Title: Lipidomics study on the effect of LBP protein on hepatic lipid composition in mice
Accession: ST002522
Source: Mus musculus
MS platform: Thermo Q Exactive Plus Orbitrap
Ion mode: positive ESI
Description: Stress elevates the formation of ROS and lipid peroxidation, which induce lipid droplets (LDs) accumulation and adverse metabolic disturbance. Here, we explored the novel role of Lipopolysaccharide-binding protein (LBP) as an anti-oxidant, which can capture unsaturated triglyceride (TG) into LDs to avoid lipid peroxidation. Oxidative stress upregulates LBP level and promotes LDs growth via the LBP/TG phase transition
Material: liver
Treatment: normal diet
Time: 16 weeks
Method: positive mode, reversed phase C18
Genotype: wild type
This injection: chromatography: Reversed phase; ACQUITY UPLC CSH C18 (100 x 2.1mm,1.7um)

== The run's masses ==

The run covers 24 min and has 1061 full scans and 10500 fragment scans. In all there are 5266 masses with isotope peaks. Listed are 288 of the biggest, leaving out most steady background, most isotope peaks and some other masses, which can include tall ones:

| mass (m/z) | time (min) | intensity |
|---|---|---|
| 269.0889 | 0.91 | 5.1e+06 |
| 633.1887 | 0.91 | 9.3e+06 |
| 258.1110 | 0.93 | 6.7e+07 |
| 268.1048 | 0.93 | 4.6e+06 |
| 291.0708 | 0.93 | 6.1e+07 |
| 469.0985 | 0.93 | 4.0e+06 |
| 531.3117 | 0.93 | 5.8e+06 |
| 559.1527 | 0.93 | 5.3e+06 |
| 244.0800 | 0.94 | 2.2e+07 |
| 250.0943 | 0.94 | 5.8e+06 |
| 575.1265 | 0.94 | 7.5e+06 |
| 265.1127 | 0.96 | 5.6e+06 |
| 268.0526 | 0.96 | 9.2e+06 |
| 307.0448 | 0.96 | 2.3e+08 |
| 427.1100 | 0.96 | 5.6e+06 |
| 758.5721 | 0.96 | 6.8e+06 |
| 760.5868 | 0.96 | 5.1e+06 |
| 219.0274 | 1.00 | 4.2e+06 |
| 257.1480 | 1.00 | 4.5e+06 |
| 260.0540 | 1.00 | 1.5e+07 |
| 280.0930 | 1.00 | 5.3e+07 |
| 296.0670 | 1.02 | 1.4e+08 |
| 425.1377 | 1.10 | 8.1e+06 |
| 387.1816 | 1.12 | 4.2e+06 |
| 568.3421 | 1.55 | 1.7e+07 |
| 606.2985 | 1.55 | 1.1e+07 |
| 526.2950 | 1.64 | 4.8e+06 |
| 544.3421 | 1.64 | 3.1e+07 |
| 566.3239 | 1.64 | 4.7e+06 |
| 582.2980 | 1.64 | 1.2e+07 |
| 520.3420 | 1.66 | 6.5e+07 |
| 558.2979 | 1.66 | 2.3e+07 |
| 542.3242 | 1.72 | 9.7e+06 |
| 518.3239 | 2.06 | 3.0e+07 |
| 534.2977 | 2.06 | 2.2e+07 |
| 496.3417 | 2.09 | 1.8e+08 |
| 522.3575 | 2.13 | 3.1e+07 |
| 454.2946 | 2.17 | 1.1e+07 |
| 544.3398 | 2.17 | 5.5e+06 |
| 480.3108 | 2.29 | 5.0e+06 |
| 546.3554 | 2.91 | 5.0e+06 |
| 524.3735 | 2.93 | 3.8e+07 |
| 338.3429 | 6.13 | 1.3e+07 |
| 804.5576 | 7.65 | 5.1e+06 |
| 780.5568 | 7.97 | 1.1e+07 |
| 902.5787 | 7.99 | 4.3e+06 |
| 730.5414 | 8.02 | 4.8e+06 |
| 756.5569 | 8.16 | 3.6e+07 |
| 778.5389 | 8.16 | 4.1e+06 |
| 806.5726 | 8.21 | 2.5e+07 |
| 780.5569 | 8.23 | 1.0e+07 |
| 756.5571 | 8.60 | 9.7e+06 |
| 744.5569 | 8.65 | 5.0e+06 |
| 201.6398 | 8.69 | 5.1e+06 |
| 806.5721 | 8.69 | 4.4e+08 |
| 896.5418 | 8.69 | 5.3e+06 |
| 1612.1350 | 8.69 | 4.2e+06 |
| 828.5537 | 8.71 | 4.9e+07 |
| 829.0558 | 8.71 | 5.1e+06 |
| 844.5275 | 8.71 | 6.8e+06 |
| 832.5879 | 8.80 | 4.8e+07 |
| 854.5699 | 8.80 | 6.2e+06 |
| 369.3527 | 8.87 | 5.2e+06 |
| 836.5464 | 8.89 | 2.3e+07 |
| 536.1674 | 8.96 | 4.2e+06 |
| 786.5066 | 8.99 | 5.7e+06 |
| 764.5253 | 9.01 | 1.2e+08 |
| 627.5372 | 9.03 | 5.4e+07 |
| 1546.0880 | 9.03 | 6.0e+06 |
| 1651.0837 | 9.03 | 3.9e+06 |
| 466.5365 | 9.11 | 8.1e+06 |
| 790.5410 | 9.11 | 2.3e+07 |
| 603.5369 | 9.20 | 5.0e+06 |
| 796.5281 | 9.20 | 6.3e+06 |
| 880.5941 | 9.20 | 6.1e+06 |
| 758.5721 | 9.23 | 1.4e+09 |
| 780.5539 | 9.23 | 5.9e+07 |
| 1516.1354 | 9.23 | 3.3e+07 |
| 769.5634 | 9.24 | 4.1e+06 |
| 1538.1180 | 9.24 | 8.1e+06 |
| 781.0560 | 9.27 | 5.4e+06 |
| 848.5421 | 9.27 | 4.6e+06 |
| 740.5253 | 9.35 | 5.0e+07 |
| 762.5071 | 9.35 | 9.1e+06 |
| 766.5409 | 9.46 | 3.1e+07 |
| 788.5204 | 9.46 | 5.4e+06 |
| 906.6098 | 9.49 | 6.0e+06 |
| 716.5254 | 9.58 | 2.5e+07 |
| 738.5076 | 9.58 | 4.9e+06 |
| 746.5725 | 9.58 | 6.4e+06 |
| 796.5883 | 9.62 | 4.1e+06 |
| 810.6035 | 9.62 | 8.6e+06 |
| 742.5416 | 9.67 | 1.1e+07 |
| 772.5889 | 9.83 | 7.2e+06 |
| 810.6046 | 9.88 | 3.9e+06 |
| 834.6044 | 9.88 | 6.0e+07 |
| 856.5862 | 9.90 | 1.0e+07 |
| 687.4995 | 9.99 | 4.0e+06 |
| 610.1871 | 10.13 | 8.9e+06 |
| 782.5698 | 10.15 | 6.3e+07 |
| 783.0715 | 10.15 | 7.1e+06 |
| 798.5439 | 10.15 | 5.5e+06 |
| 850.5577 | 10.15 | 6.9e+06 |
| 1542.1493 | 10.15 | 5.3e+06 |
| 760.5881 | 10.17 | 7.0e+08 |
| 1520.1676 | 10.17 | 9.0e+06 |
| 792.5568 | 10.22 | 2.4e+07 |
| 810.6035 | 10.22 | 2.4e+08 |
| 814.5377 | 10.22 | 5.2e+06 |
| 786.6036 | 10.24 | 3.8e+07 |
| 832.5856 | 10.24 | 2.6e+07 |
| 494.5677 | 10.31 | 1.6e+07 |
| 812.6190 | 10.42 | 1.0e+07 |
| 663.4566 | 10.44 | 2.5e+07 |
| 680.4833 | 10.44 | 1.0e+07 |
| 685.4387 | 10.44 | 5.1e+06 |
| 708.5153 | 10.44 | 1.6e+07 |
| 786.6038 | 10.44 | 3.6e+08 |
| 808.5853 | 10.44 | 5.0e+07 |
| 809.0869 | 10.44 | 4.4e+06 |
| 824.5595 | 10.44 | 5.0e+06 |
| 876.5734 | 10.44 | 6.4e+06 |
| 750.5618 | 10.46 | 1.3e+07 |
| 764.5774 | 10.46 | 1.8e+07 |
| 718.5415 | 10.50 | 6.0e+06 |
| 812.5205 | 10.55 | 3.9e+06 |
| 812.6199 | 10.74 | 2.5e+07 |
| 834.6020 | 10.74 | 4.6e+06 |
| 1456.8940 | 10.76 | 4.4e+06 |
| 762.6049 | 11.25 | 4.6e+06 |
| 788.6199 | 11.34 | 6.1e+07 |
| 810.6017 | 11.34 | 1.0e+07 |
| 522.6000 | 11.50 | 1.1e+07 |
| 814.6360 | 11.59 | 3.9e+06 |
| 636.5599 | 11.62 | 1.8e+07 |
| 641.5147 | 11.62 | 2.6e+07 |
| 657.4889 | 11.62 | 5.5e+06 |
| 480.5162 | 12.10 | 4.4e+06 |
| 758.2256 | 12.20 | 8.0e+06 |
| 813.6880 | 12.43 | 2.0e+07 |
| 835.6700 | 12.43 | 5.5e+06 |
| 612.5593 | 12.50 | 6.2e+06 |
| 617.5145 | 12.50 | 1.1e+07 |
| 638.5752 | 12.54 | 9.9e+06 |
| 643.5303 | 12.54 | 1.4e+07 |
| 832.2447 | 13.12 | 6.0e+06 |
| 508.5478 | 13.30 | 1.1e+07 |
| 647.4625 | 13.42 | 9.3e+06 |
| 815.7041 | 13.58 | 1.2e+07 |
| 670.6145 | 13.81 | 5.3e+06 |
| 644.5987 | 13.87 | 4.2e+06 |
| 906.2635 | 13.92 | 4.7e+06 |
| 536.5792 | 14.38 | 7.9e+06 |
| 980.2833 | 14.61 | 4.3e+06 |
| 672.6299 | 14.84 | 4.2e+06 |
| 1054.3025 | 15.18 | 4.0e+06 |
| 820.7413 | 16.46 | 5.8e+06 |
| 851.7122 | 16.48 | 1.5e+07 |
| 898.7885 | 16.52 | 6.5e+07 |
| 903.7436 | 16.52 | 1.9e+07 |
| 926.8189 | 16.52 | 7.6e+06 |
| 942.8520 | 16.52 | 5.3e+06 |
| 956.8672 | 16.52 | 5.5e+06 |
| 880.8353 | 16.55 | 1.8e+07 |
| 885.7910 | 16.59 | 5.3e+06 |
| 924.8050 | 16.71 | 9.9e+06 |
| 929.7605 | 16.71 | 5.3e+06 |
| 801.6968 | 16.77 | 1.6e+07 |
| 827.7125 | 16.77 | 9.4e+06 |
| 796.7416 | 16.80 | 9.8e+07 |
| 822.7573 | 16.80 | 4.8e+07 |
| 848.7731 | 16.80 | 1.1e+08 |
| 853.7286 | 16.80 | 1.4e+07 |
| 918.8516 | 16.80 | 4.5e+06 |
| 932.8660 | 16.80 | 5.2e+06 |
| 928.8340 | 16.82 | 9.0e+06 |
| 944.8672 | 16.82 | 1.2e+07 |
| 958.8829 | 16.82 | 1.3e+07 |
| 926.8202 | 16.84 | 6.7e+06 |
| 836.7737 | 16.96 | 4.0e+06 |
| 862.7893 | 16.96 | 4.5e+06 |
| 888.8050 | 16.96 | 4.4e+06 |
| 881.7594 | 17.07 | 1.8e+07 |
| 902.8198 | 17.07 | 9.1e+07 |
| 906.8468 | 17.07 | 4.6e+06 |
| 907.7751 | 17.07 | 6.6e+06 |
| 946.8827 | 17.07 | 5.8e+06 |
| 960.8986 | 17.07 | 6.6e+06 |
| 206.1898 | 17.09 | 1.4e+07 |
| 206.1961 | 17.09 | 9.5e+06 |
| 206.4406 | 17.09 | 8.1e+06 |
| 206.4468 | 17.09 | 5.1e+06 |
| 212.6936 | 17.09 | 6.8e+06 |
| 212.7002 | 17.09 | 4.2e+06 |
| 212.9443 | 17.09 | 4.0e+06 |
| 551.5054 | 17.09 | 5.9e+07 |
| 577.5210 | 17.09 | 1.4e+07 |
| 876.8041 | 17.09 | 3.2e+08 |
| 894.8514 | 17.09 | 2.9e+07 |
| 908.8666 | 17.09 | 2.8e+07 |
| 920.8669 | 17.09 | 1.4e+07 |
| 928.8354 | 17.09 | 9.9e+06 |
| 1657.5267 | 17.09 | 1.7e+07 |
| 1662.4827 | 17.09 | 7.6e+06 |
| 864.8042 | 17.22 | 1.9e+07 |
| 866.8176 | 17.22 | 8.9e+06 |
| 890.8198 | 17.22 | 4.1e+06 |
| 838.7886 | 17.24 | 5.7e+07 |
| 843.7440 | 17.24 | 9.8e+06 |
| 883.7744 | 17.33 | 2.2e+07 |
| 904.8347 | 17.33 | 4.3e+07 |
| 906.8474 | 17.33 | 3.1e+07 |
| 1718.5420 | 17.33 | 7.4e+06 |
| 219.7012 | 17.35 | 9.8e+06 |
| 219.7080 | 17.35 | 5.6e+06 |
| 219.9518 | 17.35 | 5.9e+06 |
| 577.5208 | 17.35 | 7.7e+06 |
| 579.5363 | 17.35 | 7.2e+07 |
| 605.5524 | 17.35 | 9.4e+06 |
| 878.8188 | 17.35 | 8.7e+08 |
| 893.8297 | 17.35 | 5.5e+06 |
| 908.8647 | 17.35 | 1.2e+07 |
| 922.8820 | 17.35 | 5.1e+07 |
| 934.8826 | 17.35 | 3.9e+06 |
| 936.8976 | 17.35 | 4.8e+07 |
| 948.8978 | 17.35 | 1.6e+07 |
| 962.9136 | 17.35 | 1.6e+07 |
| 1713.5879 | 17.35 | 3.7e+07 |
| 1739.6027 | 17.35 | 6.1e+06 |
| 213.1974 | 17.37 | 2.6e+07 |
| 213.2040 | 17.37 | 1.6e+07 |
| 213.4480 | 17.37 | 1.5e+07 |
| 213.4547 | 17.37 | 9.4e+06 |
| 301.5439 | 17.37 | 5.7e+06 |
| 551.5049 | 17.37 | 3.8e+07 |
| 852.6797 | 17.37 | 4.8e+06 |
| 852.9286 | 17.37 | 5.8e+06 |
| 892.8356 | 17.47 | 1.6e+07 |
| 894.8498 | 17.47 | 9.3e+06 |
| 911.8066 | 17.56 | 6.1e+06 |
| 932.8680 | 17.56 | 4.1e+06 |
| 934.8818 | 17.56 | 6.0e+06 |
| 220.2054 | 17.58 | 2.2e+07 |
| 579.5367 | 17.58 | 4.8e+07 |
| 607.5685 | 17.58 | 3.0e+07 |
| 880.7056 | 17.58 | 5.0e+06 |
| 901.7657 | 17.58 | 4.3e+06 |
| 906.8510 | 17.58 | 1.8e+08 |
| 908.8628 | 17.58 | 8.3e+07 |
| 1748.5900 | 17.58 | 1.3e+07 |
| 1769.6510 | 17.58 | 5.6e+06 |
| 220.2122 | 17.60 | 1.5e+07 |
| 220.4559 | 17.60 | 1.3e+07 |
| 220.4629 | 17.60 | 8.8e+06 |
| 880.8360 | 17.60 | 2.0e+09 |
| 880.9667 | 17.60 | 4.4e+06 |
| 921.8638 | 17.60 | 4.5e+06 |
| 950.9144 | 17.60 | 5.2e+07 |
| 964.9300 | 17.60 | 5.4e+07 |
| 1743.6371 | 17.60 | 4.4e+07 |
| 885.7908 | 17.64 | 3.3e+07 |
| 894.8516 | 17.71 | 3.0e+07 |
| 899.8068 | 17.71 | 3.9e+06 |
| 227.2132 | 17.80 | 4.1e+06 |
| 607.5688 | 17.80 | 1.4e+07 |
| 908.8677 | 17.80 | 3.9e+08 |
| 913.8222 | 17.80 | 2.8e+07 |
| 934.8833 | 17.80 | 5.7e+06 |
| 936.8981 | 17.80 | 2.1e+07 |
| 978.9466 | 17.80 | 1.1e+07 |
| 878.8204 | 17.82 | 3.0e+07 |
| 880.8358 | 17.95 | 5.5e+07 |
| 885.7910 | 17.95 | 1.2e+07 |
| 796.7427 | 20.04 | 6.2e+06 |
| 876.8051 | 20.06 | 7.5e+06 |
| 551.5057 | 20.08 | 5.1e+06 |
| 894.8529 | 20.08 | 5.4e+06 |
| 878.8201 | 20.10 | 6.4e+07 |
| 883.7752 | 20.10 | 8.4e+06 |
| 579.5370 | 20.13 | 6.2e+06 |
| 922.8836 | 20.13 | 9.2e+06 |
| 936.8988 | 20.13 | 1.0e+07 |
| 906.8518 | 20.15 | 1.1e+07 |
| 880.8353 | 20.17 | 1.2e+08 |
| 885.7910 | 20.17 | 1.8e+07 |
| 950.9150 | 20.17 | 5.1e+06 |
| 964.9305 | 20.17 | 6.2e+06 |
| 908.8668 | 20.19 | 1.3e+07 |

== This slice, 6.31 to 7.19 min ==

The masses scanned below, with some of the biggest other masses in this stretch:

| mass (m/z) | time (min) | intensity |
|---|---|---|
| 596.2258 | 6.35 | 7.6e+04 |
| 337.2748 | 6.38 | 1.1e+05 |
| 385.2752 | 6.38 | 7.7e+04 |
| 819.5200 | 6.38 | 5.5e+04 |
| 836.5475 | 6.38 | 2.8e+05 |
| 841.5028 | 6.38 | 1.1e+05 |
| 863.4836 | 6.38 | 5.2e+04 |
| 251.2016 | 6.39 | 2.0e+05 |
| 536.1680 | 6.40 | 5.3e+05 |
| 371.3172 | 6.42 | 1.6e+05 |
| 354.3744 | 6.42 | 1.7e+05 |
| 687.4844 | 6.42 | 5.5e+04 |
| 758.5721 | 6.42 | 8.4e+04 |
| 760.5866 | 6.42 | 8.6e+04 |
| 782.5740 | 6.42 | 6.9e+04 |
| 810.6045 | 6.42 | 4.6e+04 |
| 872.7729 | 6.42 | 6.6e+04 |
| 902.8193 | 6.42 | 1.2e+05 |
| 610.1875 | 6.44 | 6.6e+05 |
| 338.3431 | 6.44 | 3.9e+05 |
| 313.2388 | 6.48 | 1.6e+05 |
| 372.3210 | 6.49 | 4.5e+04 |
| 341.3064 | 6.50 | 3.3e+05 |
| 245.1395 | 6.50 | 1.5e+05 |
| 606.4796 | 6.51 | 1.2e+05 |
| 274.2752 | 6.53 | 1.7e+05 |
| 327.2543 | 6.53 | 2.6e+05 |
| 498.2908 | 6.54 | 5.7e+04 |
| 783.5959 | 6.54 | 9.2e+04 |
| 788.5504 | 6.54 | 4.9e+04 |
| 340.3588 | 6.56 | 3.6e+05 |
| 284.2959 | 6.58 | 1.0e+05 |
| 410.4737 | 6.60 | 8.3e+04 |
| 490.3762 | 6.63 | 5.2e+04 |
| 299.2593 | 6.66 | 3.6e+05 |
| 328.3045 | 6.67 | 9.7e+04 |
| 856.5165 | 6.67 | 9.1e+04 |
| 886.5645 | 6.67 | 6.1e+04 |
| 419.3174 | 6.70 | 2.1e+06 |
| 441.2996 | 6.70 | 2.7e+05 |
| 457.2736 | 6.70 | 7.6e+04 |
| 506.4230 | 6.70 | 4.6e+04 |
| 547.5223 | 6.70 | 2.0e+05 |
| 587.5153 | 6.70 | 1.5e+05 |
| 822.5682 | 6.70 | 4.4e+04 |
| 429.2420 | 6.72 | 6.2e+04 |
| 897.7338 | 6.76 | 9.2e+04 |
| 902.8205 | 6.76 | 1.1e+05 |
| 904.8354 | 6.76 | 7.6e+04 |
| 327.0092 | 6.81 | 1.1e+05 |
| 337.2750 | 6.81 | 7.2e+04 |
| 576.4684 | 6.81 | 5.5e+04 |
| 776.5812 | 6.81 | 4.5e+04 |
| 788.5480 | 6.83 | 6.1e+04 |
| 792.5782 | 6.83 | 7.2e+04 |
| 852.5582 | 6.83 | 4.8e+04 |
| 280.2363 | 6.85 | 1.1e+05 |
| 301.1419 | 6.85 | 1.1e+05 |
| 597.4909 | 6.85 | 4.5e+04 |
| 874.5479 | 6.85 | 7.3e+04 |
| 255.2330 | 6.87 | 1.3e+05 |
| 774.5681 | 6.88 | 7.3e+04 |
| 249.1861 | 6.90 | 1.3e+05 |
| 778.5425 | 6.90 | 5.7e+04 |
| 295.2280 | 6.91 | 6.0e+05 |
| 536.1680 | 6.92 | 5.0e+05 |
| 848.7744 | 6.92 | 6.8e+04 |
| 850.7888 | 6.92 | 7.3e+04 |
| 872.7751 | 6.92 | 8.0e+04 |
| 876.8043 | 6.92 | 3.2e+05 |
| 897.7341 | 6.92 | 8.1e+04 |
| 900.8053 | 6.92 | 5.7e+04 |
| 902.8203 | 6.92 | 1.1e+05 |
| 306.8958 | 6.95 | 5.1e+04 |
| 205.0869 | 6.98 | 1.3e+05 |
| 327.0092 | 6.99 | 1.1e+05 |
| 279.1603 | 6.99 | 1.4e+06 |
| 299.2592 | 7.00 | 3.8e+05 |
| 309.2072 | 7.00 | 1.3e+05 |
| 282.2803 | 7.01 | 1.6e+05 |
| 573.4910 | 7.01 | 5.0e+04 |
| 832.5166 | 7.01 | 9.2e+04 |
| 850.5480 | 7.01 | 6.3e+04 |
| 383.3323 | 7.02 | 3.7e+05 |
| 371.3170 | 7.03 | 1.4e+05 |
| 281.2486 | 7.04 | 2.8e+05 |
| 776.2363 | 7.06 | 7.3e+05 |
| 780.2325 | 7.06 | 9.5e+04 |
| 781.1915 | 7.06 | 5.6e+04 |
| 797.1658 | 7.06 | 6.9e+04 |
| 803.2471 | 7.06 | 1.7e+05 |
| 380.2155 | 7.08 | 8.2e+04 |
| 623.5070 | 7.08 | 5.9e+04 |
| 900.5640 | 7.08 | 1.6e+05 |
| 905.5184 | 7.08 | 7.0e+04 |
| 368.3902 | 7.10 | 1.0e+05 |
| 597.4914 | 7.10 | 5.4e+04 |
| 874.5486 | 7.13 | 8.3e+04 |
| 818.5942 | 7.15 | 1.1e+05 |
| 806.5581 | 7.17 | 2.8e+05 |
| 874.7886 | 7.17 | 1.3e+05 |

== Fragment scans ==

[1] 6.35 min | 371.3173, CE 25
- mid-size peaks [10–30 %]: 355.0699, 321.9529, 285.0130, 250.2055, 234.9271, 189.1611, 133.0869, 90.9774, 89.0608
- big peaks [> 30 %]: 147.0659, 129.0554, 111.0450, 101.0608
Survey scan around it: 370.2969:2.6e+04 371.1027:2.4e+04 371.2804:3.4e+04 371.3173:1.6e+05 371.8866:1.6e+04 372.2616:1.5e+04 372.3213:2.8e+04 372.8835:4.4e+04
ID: Likely Di(2-ethylhexyl) adipate, CCCCC(CC)COC(=O)CCCCC(=O)OCC(CC)CCCC (C22H42O4, [M+H]+). Confidence 0.72. Likely class: Fatty Acyls.
Annotated peaks: 101.0608 C5H9O2+ | 111.0450 C6H7O2+ | 129.0554 C6H9O3+ | 147.0659 C6H11O4+
Possible structures for C22H42O4 [M+H]+ (probability): Di(2-ethylhexyl) adipate, CCCCC(CC)COC(=O)CCCCC(=O)OCC(CC)CCCC (72%) | Dioctyl adipate, CCCCCCCCOC(=O)CCCCC(=O)OCCCCCCCC (7%) | other (21%)

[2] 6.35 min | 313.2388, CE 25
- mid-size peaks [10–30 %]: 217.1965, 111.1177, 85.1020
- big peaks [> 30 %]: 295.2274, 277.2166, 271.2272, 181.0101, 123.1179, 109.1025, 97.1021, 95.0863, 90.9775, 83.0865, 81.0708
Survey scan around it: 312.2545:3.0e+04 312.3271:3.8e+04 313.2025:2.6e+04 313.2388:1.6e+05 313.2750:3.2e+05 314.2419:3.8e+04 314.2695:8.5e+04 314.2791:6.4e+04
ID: Composition C18H33O4+; not identified further. Confidence 0.97. The spectrum may be mixed.
Annotated peaks: 81.0708 C6H9+ | 83.0865 C6H11+ | 85.1020 C6H13+ | 95.0863 C7H11+ | 97.1021 C7H13+ | 109.1025 C8H13+ | 111.1177 C8H15+ | 123.1179 C9H15+ | 217.1965 C16H25+

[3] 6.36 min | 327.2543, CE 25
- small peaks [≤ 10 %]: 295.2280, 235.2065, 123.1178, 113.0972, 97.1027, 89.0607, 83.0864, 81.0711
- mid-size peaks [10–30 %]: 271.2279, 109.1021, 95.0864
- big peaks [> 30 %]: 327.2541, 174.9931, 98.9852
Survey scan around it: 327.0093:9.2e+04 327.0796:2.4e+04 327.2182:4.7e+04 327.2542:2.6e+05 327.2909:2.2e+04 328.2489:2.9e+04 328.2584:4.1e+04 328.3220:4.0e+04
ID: Composition C19H35O4+; not identified further. This scan alone may not settle the call. Some main peaks are unassigned, so the spectrum may be mixed.

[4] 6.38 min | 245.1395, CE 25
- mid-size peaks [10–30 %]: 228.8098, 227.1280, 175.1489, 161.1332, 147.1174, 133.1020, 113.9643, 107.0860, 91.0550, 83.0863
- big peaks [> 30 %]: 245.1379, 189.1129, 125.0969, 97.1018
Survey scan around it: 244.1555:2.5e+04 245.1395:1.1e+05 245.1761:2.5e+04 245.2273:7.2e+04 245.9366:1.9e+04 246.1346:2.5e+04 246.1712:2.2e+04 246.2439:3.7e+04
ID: Losses from the precursor: C6H10O5 to 83.0863. Small ions: 125.0969 C8H13O+, 107.0860 C8H11+, 97.1018 C7H13+, 83.0863 C6H11+.

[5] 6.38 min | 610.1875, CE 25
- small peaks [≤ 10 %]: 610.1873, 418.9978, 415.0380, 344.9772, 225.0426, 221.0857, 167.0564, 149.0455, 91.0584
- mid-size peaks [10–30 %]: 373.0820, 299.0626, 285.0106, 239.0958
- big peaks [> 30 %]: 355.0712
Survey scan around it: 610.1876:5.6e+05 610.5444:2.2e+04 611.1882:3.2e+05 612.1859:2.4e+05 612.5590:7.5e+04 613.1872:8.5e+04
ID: Likely siloxane background ion. Confidence 0.95.

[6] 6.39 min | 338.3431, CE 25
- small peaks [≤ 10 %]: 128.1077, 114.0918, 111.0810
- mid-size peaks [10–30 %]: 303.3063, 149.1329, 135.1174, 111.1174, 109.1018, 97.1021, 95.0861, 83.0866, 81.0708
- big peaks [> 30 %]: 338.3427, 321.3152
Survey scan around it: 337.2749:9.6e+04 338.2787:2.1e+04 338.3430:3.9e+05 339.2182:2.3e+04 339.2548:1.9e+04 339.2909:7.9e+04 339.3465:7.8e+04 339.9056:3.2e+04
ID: Composition C22H44NO+; not identified further. Confidence 1.00. Likely class: Fatty Acyls.
Annotated peaks: 81.0708 C6H9+ | 83.0866 C6H11+ | 95.0861 C7H11+ | 97.1021 C7H13+ | 109.1018 C8H13+ | 111.0810 C7H11O+ | 111.1174 C8H15+ | 114.0918 C6H12NO+ | 128.1077 C7H14NO+ | 135.1174 C10H15+ | 149.1329 C11H17+ | 303.3063 C22H39+ (loss of H2O + NH3) | 338.3427 C22H44NO+ precursor

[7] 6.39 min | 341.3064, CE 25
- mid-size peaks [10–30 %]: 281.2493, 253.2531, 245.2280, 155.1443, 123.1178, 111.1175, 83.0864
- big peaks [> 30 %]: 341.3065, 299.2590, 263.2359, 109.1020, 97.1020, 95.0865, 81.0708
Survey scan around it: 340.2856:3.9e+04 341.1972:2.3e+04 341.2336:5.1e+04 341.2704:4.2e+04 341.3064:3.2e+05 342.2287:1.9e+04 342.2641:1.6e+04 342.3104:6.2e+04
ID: Ion C21H41O3+, likely [M+H]+ of C21H40O3; structure open. Confidence 0.83.
Annotated peaks: 81.0708 C6H9+ | 83.0864 C6H11+ | 95.0865 C7H11+ | 97.1020 C7H13+ | 109.1020 C8H13+ | 111.1175 C8H15+ | 123.1178 C9H15+ | 155.1443 C10H19O+ | 245.2280 C18H29+ | 281.2493 C18H33O2+ (loss of C3H8O) | 341.3065 C21H41O3+ precursor

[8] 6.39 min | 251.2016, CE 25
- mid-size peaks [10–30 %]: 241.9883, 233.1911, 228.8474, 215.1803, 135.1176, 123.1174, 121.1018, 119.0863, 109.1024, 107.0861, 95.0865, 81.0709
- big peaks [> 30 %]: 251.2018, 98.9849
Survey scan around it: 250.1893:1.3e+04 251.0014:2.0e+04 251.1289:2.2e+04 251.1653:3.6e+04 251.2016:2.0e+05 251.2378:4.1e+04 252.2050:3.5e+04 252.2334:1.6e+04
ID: Composition C16H27O2+; not identified further. Confidence 1.00.
Annotated peaks: 81.0709 C6H9+ | 95.0865 C7H11+ | 107.0861 C8H11+ | 109.1024 C8H13+ | 119.0863 C9H11+ | 121.1018 C9H13+ | 123.1174 C9H15+ | 135.1176 C10H15+ | 215.1803 C16H23+ (loss of 2 H2O) | 233.1911 C16H25O+ (loss of H2O) | 251.2018 C16H27O2+ precursor

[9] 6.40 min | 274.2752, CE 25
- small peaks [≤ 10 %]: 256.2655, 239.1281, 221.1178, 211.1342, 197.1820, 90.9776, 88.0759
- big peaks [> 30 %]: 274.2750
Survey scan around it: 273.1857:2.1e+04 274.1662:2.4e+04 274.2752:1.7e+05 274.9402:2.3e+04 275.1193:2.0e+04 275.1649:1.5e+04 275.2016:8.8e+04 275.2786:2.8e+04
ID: Composition C16H36NO2+; not identified further.

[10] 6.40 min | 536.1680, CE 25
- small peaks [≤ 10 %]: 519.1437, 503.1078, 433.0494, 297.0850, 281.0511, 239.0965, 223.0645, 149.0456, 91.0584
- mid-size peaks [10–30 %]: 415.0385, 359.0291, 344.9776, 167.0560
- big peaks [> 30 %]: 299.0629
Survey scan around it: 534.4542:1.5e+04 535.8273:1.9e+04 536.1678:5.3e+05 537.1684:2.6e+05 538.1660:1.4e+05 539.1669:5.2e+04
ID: Likely siloxane background ion. Confidence 0.95.

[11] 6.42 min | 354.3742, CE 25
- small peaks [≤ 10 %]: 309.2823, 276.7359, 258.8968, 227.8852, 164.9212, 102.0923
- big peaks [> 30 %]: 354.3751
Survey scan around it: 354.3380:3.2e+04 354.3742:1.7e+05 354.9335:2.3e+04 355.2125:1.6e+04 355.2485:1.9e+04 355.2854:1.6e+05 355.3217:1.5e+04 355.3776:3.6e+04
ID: Ion formula probably C23H48NO+.

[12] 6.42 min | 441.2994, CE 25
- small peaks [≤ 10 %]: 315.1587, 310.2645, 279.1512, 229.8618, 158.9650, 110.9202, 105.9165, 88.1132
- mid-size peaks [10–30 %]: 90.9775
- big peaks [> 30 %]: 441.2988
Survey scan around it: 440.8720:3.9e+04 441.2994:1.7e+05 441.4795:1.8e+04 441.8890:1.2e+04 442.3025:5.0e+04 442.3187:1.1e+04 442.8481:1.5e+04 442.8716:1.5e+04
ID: Composition C26H42NaO4+; not identified further. This scan alone may not settle the call.

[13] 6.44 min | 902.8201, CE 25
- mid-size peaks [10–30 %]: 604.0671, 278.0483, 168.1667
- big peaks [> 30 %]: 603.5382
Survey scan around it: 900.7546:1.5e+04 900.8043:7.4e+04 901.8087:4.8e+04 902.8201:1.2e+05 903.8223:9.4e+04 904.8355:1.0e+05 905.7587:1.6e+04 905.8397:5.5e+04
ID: Ion C57H108NO6+, likely [M+NH4]+ of C57H104O6; structure open. Confidence 0.91. Likely class: Glycerolipids.
Annotated peaks: 603.5382 C39H71O4+

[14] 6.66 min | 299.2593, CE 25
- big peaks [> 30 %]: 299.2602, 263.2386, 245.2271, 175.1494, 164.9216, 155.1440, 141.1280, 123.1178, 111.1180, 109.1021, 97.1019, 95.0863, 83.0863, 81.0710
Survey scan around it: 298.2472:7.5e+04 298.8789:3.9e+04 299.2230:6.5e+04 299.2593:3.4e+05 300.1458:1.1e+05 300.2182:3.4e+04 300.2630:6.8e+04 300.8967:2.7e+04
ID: Composition C18H35O3+; not identified further. Confidence 1.00.
Annotated peaks: 81.0710 C6H9+ | 83.0863 C6H11+ | 95.0863 C7H11+ | 97.1019 C7H13+ | 109.1021 C8H13+ | 111.1180 C8H15+ | 123.1178 C9H15+ | 141.1280 C9H17O+ | 155.1440 C10H19O+ | 263.2386 C18H31O+ (loss of 2 H2O) | 299.2602 C18H35O3+ precursor

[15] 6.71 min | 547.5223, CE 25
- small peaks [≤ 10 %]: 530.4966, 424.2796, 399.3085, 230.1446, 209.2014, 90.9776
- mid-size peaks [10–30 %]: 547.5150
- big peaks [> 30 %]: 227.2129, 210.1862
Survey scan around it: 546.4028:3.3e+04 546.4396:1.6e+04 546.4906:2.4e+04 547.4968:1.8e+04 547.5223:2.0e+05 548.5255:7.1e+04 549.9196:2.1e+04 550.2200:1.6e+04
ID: Ion C35H67N2O2+; neutral C35H66N2O2, RDBE 4; structure open.
Annotated peaks: 210.1862 C13H24NO+ | 227.2129 C13H27N2O+ | 530.4966 C35H64NO2+ (loss of NH3)

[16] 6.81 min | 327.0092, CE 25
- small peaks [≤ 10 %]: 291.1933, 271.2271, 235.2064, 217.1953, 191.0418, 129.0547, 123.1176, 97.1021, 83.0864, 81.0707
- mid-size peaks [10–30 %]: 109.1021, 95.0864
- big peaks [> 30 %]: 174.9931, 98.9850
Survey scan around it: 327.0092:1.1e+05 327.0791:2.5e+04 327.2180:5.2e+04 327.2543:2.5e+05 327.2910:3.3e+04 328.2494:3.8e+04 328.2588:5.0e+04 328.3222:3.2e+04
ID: Composition C9H19Cl3O4P+; not identified further. Confidence 0.98. Likely class: Organic phosphoric acids and derivatives.
Annotated peaks: 81.0707 C6H9+ | 83.0864 C6H11+ | 95.0864 C7H11+ | 97.1021 C7H13+ | 109.1021 C8H13+ | 123.1176 C9H15+

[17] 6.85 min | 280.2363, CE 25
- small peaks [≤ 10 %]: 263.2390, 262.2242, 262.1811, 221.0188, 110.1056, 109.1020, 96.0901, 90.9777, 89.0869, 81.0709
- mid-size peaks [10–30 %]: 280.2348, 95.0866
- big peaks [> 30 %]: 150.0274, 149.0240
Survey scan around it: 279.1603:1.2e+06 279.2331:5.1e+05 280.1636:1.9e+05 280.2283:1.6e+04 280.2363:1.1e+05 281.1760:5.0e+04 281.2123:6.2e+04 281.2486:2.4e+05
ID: Composition C18H31O2+; not identified further. The selected precursor is its M+1 isotope peak. The spectrum may be mixed.

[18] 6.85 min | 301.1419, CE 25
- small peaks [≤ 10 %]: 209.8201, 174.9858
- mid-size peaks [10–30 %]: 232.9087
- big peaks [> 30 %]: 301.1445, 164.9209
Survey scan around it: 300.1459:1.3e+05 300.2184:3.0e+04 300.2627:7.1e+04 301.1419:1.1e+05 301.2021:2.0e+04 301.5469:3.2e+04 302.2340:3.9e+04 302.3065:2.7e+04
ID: Ion formula probably C16H22NaO4+. Possibly formed in the source. The spectrum may be mixed.

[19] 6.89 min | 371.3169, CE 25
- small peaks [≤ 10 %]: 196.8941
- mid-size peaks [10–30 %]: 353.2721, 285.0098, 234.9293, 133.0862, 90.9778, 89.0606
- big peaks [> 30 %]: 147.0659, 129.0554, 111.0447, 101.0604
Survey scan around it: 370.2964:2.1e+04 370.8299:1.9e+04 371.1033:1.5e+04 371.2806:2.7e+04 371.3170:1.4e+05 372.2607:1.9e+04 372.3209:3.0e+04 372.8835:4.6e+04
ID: Ion C22H43O4+, likely [M+H]+ of C22H42O4; structure open. Confidence 0.94. Likely class: Fatty Acyls.
Annotated peaks: 101.0604 C5H9O2+ | 111.0447 C6H7O2+ | 129.0554 C6H9O3+ | 147.0659 C6H11O4+

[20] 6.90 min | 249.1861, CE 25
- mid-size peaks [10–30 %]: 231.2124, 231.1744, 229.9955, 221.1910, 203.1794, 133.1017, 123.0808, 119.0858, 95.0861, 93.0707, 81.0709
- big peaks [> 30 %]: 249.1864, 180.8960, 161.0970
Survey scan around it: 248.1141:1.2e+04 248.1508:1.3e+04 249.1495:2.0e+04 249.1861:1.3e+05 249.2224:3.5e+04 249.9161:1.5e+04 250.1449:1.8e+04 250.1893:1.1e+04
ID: Composition C16H25O2+; not identified further. Confidence 1.00.
Annotated peaks: 81.0709 C6H9+ | 93.0707 C7H9+ | 95.0861 C7H11+ | 119.0858 C9H11+ | 123.0808 C8H11O+ | 133.1017 C10H13+ | 161.0970 C11H13O+ (loss of C5H12O) | 221.1910 C15H25O+ (loss of CO) | 249.1864 C16H25O2+ precursor

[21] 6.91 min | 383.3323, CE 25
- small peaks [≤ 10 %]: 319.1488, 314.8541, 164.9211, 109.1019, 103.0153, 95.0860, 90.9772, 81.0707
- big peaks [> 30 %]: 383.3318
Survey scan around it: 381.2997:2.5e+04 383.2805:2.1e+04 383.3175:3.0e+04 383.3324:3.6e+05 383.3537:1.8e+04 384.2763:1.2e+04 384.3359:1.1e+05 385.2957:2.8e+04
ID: Composition C27H43O+; not identified further. Confidence 0.99. Likely class: Steroids and steroid derivatives.
Annotated peaks: 81.0707 C6H9+ | 95.0860 C7H11+ | 109.1019 C8H13+ | 383.3318 C27H43O+ precursor
Possible structures (probability): 3,5-cholestadien-7-one, CC(C)CCCC(C)C1CCC2C3C(=O)C=C4C=CCCC4(C)C3CCC12C as [M+H]+ (20%) | CC(C)CCCC(C)C1CCC2C3=CC=C4CC(=O)CCC4(C)C3CCC21C as [M+H]+ (12%) | 7-Oxocholesterol, CC(C)CCCC(C)C1CCC2C3C(=O)C=C4CC(O)CCC4(C)C3CCC12C as [M+H-H2O]+ (6%) | CC(C)CCCC(C)C1CCC2C3C(C=O)=C4C=CCCC4(C)C3CCC12C as [M+H]+ (5%) | CC(C)CCCC(C)C1CCC2C3CC(=O)C4=CC=CCC4(C)C3CCC12C as [M+H]+ (3%) | other (54%)

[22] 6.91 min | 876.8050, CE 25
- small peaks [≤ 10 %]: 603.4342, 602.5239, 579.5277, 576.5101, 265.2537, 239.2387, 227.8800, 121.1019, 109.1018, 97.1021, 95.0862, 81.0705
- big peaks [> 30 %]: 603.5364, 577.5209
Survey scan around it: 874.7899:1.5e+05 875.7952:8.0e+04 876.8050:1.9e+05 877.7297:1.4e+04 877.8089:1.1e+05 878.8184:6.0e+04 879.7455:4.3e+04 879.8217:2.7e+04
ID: Level 3: TG 52:2 | C55H102O6 | [M+NH4]+.
Annotated peaks: 95.0862 C7H11+ | 97.1021 C7H13+ | 109.1018 C8H13+ | 265.2537 C18H33O+

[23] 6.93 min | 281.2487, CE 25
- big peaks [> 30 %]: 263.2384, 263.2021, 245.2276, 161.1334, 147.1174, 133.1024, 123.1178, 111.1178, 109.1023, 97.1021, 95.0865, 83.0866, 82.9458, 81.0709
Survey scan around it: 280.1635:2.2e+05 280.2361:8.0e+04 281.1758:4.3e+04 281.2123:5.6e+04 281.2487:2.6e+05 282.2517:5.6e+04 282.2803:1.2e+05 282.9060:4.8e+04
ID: Composition C18H33O2+; not identified further. Confidence 1.00. Likely class: Fatty Acyls.
Annotated peaks: 81.0709 C6H9+ | 83.0866 C6H11+ | 95.0865 C7H11+ | 97.1021 C7H13+ | 109.1023 C8H13+ | 111.1178 C8H15+ | 123.1178 C9H15+ | 133.1024 C10H13+ | 147.1174 C11H15+ | 245.2276 C18H29+ (loss of 2 H2O) | 263.2384 C18H31O+ (loss of H2O)

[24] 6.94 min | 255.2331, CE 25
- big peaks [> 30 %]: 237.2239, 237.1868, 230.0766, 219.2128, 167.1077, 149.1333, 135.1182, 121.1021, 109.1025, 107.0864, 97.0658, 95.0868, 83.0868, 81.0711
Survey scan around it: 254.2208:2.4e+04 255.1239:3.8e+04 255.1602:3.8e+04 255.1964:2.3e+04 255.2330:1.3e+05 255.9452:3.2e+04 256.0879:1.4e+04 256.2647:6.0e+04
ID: Composition C16H31O2+; not identified further. Confidence 1.00.
Annotated peaks: 81.0711 C6H9+ | 83.0868 C6H11+ | 95.0868 C7H11+ | 97.0658 C6H9O+ | 107.0864 C8H11+ | 109.1025 C8H13+ | 121.1021 C9H13+ | 135.1182 C10H15+ | 219.2128 C16H27+ (loss of 2 H2O) | 237.2239 C16H29O+ (loss of H2O)

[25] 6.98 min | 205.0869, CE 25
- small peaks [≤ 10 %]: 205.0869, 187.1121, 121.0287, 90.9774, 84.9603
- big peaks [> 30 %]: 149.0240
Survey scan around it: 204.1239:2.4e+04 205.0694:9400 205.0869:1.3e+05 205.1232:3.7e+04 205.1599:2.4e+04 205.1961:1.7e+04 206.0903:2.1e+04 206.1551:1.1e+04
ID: Composition C12H13O3+; not identified further. Confidence 0.92.
Annotated peaks: 149.0240 C8H5O3+ (loss of C4H8) | 205.0869 C12H13O3+ precursor
Possible structures for C12H14O4 [M+H-H2O]+ (probability): Diethyl phthalate, CCOC(=O)c1ccccc1C(=O)OCC (27%) | Monobutyl phthalate, CCCCOC(=O)c1ccccc1C(=O)O (4%) | other (69%)

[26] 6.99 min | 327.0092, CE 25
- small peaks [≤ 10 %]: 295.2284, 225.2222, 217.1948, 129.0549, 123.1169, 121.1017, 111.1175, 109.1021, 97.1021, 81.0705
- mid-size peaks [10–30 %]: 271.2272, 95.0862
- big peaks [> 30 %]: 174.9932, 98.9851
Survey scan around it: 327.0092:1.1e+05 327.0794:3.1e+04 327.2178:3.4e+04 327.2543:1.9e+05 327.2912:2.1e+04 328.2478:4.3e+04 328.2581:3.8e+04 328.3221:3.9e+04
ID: Composition C9H19Cl3O4P+; not identified further. Confidence 0.98. Likely class: Organic phosphoric acids and derivatives.
Annotated peaks: 81.0705 C6H9+ | 95.0862 C7H11+ | 97.1021 C7H13+ | 109.1021 C8H13+ | 111.1175 C8H15+ | 121.1017 C9H13+ | 123.1169 C9H15+

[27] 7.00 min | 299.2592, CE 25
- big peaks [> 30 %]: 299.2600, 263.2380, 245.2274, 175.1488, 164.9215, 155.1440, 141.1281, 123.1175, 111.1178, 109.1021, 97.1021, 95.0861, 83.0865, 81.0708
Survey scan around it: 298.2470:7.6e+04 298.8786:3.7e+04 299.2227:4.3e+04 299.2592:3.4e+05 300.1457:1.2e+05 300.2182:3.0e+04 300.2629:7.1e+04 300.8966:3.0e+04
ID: Composition C18H35O3+; not identified further. Confidence 1.00.
Annotated peaks: 81.0708 C6H9+ | 83.0865 C6H11+ | 95.0861 C7H11+ | 97.1021 C7H13+ | 109.1021 C8H13+ | 111.1178 C8H15+ | 123.1175 C9H15+ | 141.1281 C9H17O+ | 155.1440 C10H19O+ | 245.2274 C18H29+ (loss of 3 H2O) | 299.2600 C18H35O3+ precursor

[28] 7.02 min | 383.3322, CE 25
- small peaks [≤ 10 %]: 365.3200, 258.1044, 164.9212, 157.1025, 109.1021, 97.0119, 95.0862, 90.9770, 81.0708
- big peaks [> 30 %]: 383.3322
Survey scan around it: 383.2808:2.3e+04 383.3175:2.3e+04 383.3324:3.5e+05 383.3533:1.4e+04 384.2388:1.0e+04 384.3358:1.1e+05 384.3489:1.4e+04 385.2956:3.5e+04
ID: Composition C27H43O+; not identified further. Confidence 0.99. Likely class: Steroids and steroid derivatives.
Annotated peaks: 81.0708 C6H9+ | 95.0862 C7H11+ | 109.1021 C8H13+ | 157.1025 C12H13+ | 383.3322 C27H43O+ precursor
Possible structures (probability): 3,5-cholestadien-7-one, CC(C)CCCC(C)C1CCC2C3C(=O)C=C4C=CCCC4(C)C3CCC12C as [M+H]+ (21%) | CC(C)CCCC(C)C1CCC2C3=CC=C4CC(=O)CCC4(C)C3CCC21C as [M+H]+ (12%) | 7-Oxocholesterol, CC(C)CCCC(C)C1CCC2C3C(=O)C=C4CC(O)CCC4(C)C3CCC12C as [M+H-H2O]+ (6%) | CC(C)CCCC(C)C1CCC2C3C(C=O)=C4C=CCCC4(C)C3CCC12C as [M+H]+ (5%) | CC(C)CCCC(C)C1CCC2C3CC(=O)C4=CC=CCC4(C)C3CCC12C as [M+H]+ (3%) | other (53%)

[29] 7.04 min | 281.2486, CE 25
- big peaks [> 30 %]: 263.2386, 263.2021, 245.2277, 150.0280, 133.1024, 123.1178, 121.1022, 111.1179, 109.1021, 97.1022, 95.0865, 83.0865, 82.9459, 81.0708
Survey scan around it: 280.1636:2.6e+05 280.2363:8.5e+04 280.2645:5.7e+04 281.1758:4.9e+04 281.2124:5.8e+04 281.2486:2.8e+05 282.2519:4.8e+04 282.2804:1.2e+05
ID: Composition C18H33O2+; not identified further. Confidence 1.00. Likely class: Fatty Acyls.
Annotated peaks: 81.0708 C6H9+ | 83.0865 C6H11+ | 95.0865 C7H11+ | 97.1022 C7H13+ | 109.1021 C8H13+ | 111.1179 C8H15+ | 121.1022 C9H13+ | 123.1178 C9H15+ | 133.1024 C10H13+ | 245.2277 C18H29+ (loss of 2 H2O) | 263.2386 C18H31O+ (loss of H2O)

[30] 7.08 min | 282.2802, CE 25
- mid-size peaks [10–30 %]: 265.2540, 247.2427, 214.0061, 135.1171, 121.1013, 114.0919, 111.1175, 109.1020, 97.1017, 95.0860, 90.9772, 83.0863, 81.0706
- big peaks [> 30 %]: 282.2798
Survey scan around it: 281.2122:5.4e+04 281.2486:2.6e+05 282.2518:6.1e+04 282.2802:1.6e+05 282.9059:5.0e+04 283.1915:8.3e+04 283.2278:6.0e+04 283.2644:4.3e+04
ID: Composition C18H36NO+; not identified further. Confidence 1.00. Likely class: Fatty Acyls.
Annotated peaks: 81.0706 C6H9+ | 83.0863 C6H11+ | 95.0860 C7H11+ | 97.1017 C7H13+ | 109.1020 C8H13+ | 111.1175 C8H15+ | 114.0919 C6H12NO+ | 121.1013 C9H13+ | 135.1171 C10H15+ | 265.2540 C18H33O+ (loss of NH3) | 282.2798 C18H36NO+ precursor

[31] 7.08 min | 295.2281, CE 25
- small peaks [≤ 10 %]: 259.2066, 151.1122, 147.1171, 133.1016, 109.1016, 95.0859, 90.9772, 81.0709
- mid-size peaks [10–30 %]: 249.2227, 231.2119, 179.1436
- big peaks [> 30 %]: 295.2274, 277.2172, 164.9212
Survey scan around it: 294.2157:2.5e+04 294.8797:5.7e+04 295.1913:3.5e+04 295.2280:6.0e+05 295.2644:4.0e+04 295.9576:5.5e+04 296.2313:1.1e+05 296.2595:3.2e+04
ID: Losses from the precursor: CH2O2 to 249.2227, CH2O2 + H2O to 231.2119. Small ions: 133.1016 C10H13+, 109.1016 C8H13+, 95.0859 C7H11+, 81.0709 C6H9+.

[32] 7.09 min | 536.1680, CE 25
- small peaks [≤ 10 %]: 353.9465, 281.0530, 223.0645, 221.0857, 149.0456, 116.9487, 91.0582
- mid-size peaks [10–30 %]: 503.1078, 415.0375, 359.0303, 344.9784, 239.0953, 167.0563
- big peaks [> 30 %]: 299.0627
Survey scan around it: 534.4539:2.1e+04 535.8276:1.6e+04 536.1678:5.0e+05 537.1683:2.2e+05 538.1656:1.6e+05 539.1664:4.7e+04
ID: Likely siloxane background ion. Confidence 0.95.

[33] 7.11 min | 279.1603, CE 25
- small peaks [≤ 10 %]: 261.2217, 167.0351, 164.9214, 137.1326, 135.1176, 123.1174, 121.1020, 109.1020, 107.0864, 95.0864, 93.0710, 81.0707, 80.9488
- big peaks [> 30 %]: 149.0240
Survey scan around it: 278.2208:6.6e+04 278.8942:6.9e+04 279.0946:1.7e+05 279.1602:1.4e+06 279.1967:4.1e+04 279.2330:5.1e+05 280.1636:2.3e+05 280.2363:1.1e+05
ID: Ion C16H23O4+, likely [M+H]+ of C16H22O4; structure open. Confidence 0.97. Likely class: Benzene and substituted derivatives.
Annotated peaks: 149.0240 C8H5O3+

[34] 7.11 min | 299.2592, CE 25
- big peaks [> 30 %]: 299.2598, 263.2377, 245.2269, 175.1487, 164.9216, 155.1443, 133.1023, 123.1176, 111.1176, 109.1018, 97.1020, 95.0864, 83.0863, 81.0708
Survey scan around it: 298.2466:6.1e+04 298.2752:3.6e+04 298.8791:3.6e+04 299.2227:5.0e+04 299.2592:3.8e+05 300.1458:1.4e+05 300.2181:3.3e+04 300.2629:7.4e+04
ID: Composition C18H35O3+; not identified further. Confidence 1.00.
Annotated peaks: 81.0708 C6H9+ | 83.0863 C6H11+ | 95.0864 C7H11+ | 97.1020 C7H13+ | 109.1018 C8H13+ | 111.1176 C8H15+ | 123.1176 C9H15+ | 133.1023 C10H13+ | 155.1443 C10H19O+ | 299.2598 C18H35O3+ precursor

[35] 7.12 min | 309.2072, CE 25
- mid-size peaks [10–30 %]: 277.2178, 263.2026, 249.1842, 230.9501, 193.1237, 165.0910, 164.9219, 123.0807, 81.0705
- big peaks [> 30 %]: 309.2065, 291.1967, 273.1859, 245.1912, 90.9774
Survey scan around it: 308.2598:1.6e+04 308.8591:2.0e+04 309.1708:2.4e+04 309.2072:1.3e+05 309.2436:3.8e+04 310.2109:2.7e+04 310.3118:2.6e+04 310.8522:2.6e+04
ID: Composition C18H29O4+; not identified further.

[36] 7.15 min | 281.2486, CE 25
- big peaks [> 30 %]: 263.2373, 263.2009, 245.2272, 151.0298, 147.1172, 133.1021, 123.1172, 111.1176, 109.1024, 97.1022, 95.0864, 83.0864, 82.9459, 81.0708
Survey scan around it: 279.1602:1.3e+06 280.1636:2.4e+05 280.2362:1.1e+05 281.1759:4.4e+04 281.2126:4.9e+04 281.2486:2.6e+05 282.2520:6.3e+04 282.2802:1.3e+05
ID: Composition C18H33O2+; not identified further. Confidence 1.00. Likely class: Fatty Acyls.
Annotated peaks: 81.0708 C6H9+ | 83.0864 C6H11+ | 95.0864 C7H11+ | 97.1022 C7H13+ | 109.1024 C8H13+ | 111.1176 C8H15+ | 123.1172 C9H15+ | 133.1021 C10H13+ | 147.1172 C11H15+

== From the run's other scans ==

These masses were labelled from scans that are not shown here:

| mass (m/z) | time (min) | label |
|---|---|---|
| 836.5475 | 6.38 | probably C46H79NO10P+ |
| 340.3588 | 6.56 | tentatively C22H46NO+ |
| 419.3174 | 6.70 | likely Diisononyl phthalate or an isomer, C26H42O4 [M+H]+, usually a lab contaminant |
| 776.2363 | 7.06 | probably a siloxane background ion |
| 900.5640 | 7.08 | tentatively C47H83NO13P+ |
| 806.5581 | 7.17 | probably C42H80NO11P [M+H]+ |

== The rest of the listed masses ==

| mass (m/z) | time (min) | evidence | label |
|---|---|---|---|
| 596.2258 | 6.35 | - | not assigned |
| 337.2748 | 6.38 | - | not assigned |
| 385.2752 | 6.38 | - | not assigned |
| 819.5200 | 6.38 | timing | probably [M+H]+ of the molecule that gives 836.5475 (C46H75O10P) |
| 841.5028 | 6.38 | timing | probably [M+Na]+ of the molecule that gives 836.5475 (C46H75O10P) |
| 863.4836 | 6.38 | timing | probably [M+2Na-H]+ of the molecule that gives 836.5475 (C46H75O10P) |
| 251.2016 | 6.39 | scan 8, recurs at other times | C16H27O2+ (perhaps background, or a peak's tail) |
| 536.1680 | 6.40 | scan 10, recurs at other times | probably a siloxane background ion (perhaps background, or a peak's tail) |
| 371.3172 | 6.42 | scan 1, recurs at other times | likely Di(2-ethylhexyl) adipate, C22H42O4 [M+H]+, usually a lab contaminant (perhaps background, or a peak's tail) |
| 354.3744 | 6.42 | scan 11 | tentatively C23H48NO+ |
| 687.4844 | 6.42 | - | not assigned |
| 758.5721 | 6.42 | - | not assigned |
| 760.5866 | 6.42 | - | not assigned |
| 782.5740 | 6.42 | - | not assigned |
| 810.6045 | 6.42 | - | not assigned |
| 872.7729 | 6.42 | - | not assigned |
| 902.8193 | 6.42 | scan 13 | probably C57H104O6 [M+NH4]+ |
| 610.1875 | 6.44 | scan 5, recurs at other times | probably a siloxane background ion (perhaps background, or a peak's tail) |
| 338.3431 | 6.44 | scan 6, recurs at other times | C22H44NO+ (perhaps background, or a peak's tail) |
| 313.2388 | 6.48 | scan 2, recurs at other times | C18H33O4+ (the spectrum may be mixed) (perhaps background, or a peak's tail) |
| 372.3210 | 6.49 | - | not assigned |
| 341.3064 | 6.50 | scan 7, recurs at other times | probably C21H40O3 [M+H]+ (perhaps background, or a peak's tail) |
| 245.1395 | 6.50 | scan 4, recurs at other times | not assigned (perhaps background, or a peak's tail) |
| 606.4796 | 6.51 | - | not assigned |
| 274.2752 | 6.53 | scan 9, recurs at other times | probably C16H36NO2+ (perhaps background, or a peak's tail) |
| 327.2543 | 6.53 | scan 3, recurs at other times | probably C19H35O4+ (the spectrum may be mixed) (perhaps background, or a peak's tail) |
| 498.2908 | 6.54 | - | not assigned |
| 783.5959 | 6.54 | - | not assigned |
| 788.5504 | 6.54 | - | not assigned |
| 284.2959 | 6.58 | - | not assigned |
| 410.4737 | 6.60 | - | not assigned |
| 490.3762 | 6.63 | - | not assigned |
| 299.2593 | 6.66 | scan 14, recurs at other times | C18H35O3+ (perhaps background, or a peak's tail) |
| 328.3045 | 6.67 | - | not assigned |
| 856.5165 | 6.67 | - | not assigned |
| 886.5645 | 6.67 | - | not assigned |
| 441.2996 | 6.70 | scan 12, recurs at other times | probably C26H42NaO4+ (perhaps background, or a peak's tail) |
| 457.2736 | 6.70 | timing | probably [M+K]+ of the molecule that gives 419.3174 (likely Diisononyl phthalate or an isomer), usually a lab contaminant |
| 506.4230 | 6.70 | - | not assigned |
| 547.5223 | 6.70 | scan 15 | C35H67N2O2+ |
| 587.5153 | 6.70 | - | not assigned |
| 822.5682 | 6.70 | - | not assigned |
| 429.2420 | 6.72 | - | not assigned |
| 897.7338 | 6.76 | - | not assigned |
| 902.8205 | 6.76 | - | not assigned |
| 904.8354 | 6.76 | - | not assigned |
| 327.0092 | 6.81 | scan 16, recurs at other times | C9H19Cl3O4P+ (perhaps background, or a peak's tail) |
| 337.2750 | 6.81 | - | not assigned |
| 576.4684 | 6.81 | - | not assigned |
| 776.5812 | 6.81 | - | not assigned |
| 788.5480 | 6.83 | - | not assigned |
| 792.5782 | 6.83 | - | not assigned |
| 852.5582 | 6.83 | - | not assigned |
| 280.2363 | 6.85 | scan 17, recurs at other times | perhaps an isotope peak of C18H31O2+ (perhaps background, or a peak's tail) |
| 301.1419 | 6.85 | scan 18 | tentatively C16H22NaO4+ (the spectrum may be mixed) |
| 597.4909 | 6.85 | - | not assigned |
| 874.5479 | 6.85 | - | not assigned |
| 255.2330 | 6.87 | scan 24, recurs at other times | C16H31O2+ (perhaps background, or a peak's tail) |
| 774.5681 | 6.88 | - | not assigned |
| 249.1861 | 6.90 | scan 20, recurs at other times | C16H25O2+ (perhaps background, or a peak's tail) |
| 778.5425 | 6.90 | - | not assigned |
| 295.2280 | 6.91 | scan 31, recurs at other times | not assigned (perhaps background, or a peak's tail) |
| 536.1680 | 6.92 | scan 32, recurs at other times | probably a siloxane background ion (perhaps background, or a peak's tail) |
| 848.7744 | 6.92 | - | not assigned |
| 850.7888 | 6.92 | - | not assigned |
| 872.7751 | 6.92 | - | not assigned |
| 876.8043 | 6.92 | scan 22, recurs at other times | TG 52:2, C55H102O6 [M+NH4]+ (perhaps background, or a peak's tail) |
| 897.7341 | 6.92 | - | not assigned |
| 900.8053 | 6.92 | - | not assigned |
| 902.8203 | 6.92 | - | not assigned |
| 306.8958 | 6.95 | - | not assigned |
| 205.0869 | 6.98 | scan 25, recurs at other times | C12H13O3+ (perhaps background, or a peak's tail) |
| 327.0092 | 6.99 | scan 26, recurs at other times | C9H19Cl3O4P+ (perhaps background, or a peak's tail) |
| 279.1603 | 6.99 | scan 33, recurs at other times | probably C16H22O4 [M+H]+ (perhaps background, or a peak's tail) |
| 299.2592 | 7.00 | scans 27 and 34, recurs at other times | C18H35O3+ (perhaps background, or a peak's tail) |
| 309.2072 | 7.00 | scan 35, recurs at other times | probably C18H29O4+ (perhaps background, or a peak's tail) |
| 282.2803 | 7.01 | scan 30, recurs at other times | C18H36NO+ (perhaps background, or a peak's tail) |
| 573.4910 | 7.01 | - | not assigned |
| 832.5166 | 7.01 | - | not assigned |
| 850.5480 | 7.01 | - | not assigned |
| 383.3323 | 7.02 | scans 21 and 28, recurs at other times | C27H43O+ (perhaps background, or a peak's tail) |
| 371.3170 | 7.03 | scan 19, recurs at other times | probably C22H42O4 [M+H]+ (perhaps background, or a peak's tail) |
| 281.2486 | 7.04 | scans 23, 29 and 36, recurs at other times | C18H33O2+ (perhaps background, or a peak's tail) |
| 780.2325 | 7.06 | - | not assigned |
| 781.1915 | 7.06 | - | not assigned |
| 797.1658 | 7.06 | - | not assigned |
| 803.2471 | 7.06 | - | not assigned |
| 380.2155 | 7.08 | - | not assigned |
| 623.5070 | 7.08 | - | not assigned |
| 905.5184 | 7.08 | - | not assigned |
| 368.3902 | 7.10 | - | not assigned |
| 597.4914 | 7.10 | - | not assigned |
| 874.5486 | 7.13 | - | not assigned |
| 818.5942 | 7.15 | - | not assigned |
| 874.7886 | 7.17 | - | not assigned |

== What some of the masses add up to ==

- At 6.38 min, 4 masses probably come from one molecule, C46H75O10P: 836.5475 [M+NH4]+, 819.5200 [M+H]+, 841.5028 [M+Na]+ and 863.4836 [M+2Na-H]+.
- At 6.70 min, 2 masses probably come from one molecule, likely Diisononyl phthalate or an isomer (C26H42O4), usually a lab contaminant: 419.3174 [M+H]+ and 457.2736 [M+K]+.